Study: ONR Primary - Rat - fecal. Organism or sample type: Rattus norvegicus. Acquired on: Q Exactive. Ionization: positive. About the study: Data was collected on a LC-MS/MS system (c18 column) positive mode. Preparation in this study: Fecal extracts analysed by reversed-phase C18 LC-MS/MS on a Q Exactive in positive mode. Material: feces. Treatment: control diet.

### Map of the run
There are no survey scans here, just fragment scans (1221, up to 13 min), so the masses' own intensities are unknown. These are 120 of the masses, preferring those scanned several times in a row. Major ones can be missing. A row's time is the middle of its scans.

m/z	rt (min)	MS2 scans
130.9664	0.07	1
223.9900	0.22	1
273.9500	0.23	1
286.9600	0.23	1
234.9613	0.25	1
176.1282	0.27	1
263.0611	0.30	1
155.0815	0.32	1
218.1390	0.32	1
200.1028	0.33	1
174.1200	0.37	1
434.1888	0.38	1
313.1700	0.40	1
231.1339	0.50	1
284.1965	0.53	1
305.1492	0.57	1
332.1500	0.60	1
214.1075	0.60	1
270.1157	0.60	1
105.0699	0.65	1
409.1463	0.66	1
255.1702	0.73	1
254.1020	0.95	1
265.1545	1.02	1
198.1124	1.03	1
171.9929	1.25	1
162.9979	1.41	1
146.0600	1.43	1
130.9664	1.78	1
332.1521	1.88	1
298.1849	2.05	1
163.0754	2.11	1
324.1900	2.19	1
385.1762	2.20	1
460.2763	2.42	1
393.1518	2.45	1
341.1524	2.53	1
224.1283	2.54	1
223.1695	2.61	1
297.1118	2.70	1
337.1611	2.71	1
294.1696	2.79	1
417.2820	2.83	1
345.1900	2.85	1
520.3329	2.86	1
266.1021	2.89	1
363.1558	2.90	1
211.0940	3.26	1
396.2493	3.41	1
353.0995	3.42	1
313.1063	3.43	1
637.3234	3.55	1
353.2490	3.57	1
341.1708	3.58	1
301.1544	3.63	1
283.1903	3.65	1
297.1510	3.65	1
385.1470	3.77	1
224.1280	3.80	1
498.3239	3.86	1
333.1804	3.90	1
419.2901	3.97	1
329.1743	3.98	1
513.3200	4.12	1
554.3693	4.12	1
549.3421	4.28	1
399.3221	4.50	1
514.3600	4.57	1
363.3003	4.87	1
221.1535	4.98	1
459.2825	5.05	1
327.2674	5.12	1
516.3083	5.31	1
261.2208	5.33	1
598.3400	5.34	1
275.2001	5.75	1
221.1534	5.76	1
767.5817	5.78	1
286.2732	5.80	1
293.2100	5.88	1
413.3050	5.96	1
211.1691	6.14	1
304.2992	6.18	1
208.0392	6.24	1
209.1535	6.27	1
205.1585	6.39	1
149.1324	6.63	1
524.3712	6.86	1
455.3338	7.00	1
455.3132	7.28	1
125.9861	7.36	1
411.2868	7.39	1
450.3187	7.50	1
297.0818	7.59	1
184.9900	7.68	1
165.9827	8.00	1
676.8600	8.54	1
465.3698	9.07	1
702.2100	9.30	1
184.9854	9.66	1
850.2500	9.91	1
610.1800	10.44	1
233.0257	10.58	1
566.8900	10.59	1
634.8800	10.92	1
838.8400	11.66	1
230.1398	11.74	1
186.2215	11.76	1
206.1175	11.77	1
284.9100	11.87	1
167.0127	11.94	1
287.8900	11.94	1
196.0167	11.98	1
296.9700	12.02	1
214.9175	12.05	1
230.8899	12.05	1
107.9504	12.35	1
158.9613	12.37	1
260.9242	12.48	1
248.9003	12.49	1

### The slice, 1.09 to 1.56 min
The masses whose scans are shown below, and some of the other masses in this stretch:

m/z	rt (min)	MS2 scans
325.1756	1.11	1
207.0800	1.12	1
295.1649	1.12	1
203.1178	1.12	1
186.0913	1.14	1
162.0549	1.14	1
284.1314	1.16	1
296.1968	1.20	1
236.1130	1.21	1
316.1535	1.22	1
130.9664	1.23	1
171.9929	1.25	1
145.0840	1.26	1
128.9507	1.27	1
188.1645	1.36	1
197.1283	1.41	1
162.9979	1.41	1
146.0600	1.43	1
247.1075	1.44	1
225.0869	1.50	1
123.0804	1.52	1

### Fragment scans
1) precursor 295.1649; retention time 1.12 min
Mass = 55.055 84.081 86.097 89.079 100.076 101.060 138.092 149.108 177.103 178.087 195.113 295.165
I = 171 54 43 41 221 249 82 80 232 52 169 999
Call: The ion is C15H23N2O4+.
Annotated peaks: m/z 295.165 C15H23N2O4+ precursor | m/z 195.113 C10H15N2O2+ | m/z 178.087 C10H12NO2+ | m/z 177.103 C10H13N2O+ | m/z 149.108 C9H13N2+ | m/z 138.092 C8H12NO+ | m/z 101.060 C5H9O2+ | m/z 100.076 C5H10NO+ | m/z 86.097 C5H12N+ | m/z 84.081 C5H10N+ | m/z 55.055 C4H7+

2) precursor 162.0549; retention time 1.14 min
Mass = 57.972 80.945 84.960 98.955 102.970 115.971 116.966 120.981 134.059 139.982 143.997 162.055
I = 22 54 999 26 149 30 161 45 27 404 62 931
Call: Likely magnesium adduct ion: MgC3H12N3OS+.

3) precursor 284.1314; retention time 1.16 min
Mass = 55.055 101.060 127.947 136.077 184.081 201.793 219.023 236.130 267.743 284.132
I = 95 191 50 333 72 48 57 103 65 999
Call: Fragments with one fitting formula: 136.077 C8H10NO+, 101.060 C5H9O2+, 55.055 C4H7+. Possible markers: 136.077 (tyrosine immonium). No formula scored well. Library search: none.

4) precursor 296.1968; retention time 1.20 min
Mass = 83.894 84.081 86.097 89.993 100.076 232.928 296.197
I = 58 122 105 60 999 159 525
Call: Ranked ion formulas (unconfirmed): C15H26N3O3+ 0.68. The first would be C15H25N3O3 as [M+H]+. Assuming C15H26N3O3+: fragment formulas: 100.076 C5H10NO+, 86.097 C5H12N+, 84.081 C5H10N+. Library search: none.

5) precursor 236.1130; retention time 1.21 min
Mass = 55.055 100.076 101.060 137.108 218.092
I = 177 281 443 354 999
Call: Tentative composition C9H18NO6+. A better scan would help confirm this.

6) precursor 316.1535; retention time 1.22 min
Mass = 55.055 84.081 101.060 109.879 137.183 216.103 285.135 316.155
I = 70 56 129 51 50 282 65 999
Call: The ion is C18H22NO4+.
Annotated peaks: m/z 316.155 C18H22NO4+ precursor | m/z 285.135 C17H19NO3+• | m/z 216.103 C13H14NO2+ | m/z 101.060 C5H9O2+ | m/z 84.081 C5H10N+ | m/z 55.055 C4H7+

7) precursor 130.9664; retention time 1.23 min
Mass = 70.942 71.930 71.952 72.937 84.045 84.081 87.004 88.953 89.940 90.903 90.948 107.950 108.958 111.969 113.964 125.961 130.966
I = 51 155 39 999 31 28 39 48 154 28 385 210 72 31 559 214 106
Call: Reads as inorganic or metal-containing ion.

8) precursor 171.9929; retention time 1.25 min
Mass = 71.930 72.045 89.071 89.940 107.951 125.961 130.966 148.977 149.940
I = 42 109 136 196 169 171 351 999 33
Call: Reads as inorganic or metal-containing ion.

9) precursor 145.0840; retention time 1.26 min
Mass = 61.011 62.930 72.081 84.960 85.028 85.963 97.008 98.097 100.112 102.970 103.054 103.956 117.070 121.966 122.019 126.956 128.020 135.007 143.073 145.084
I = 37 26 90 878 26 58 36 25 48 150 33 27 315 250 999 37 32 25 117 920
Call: Fragments with one fitting formula: 72.081 C4H10N+. No formula scored well. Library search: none.

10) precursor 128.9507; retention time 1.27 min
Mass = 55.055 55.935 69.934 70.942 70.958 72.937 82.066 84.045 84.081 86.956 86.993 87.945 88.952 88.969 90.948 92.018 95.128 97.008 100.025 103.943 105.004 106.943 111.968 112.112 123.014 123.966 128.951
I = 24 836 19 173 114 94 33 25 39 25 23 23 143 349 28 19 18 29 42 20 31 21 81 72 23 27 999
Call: Reads as inorganic or metal-containing ion.

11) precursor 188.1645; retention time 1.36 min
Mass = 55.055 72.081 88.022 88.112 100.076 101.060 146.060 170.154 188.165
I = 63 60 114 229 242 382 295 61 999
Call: Likely formula C10H21NO2 ([M+H]+, ion C10H22NO2+).
Annotated peaks: m/z 188.165 C10H22NO2+ precursor | m/z 170.154 C10H20NO+ loss of H2O | m/z 101.060 C5H9O2+ loss of C5H13N | m/z 100.076 C5H10NO+ loss of C5H12O | m/z 88.112 C5H14N+ | m/z 72.081 C4H10N+ | m/z 55.055 C4H7+

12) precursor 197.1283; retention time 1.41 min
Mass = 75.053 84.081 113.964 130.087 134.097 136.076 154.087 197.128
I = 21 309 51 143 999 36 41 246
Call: Likely alpha-Amino-1H-pyrrole-1-hexanoic acid, NC(CCCCn1cccc1)C(=O)O (C10H16N2O2, [M+H]+). Likely class: Carboxylic acids and derivatives.
Chance of each structure for C10H16N2O2 [M+H]+: 0.71 alpha-Amino-1H-pyrrole-1-hexanoic acid, NC(CCCCn1cccc1)C(=O)O | 0.29 none of these
Annotated peaks: m/z 197.128 C10H17N2O2+ precursor | m/z 154.087 C8H12NO2+ loss of C2H5N | m/z 134.097 C9H12N+ loss of CH5NO2 | m/z 130.087 C6H12NO2+ loss of C4H5N | m/z 84.081 C5H10N+

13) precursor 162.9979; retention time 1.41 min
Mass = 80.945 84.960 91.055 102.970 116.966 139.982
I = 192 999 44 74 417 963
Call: Reads as inorganic or metal-containing ion.

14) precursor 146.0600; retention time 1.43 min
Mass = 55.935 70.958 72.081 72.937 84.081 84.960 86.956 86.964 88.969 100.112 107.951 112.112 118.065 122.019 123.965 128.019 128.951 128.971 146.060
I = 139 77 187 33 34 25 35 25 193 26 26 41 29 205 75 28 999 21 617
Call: The ion is C9H8NO+. A better scan would help confirm this. Much of the strong signal is not assigned to this ion.

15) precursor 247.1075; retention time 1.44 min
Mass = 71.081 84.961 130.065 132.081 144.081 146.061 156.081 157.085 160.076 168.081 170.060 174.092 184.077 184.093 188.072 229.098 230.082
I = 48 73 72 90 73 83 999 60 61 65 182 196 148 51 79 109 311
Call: Likely formula C13H14N2O3 ([M+H]+, ion C13H15N2O3+).
Chance of each structure for C13H14N2O3 [M+H]+: 0.43 O=C(O)C1Cc2c([nH]c3ccccc23)C(CO)N1 | 0.04 2-amino-5-(1H-indol-3-yl)-4-oxopentanoic acid, NC(CC(=O)Cc1c[nH]c2ccccc12)C(=O)O | 0.53 none of these
Annotated peaks: m/z 230.082 C13H12NO3+ loss of NH3 | m/z 229.098 C13H13N2O2+ loss of H2O | m/z 188.072 C11H10NO2+ loss of C2H5NO | m/z 174.092 C11H12NO+ loss of C2H3NO2 | m/z 170.060 C11H8NO+ loss of C2H7NO2 | m/z 168.081 C12H10N+ loss of CH5NO3 | m/z 160.076 C10H10NO+ loss of C3H5NO2 | m/z 156.081 C11H10N+ loss of C2H5NO3 | m/z 146.061 C9H8NO+ | m/z 144.081 C10H10N+ | m/z 132.081 C9H10N+ | m/z 130.065 C9H8N+

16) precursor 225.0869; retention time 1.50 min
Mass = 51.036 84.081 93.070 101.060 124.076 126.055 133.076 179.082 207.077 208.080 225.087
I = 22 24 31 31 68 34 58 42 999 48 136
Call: Likely formula C10H12N2O4 ([M+H]+, ion C10H13N2O4+).
Chance of each structure for C10H12N2O4 [M+H]+: 0.28 3-[5-(2-carboxyethyl)pyrazin-2-yl]propanoic acid, O=C(O)CCc1cnc(CCC(=O)O)cn1 | 0.72 none of these
Annotated peaks: m/z 225.087 C10H13N2O4+ precursor | m/z 207.077 C10H11N2O3+ loss of H2O | m/z 179.082 C9H11N2O2+ loss of CH2O2 | m/z 133.076 C8H9N2+ loss of C2H4O4 | m/z 124.076 C7H10NO+

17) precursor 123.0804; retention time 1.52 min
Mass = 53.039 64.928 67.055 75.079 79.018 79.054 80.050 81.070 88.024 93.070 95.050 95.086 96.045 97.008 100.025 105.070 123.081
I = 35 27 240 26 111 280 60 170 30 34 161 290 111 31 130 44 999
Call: Likely formula C8H10O ([M+H]+, ion C8H11O+).
Annotated peaks: m/z 123.081 C8H11O+ precursor | m/z 105.070 C8H9+ loss of H2O | m/z 95.086 C7H11+ loss of CO | m/z 95.050 C6H7O+ loss of C2H4 | m/z 93.070 C7H9+ loss of CH2O | m/z 81.070 C6H9+ loss of C2H2O | m/z 79.054 C6H7+ loss of C2H4O | m/z 79.018 C5H3O+ loss of C3H8 | m/z 67.055 C5H7+ loss of C3H4O | m/z 53.039 C4H5+ loss of C4H6O

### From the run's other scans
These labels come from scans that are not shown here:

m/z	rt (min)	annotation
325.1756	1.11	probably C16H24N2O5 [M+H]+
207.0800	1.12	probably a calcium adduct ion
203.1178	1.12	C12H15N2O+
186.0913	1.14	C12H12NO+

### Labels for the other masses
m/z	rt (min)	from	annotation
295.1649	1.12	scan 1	C15H23N2O4+
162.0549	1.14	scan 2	probably a magnesium adduct ion
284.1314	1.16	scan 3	unknown
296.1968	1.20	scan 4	unknown
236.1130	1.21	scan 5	tentatively C9H18NO6+
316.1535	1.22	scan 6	C18H22NO4+
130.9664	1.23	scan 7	probably an inorganic or metal-containing ion
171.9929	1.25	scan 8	probably an inorganic or metal-containing ion
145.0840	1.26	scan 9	unknown
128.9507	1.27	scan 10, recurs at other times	probably an inorganic or metal-containing ion (perhaps background, or a peak's tail)
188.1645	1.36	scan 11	probably C10H21NO2 [M+H]+
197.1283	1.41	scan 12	likely alpha-Amino-1H-pyrrole-1-hexanoic acid, C10H16N2O2 [M+H]+
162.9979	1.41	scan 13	probably an inorganic or metal-containing ion
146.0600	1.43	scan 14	probably C9H8NO+ (the spectrum may be mixed)
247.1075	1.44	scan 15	probably C13H14N2O3 [M+H]+
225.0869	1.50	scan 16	probably C10H12N2O4 [M+H]+
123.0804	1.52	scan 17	probably C8H10O [M+H]+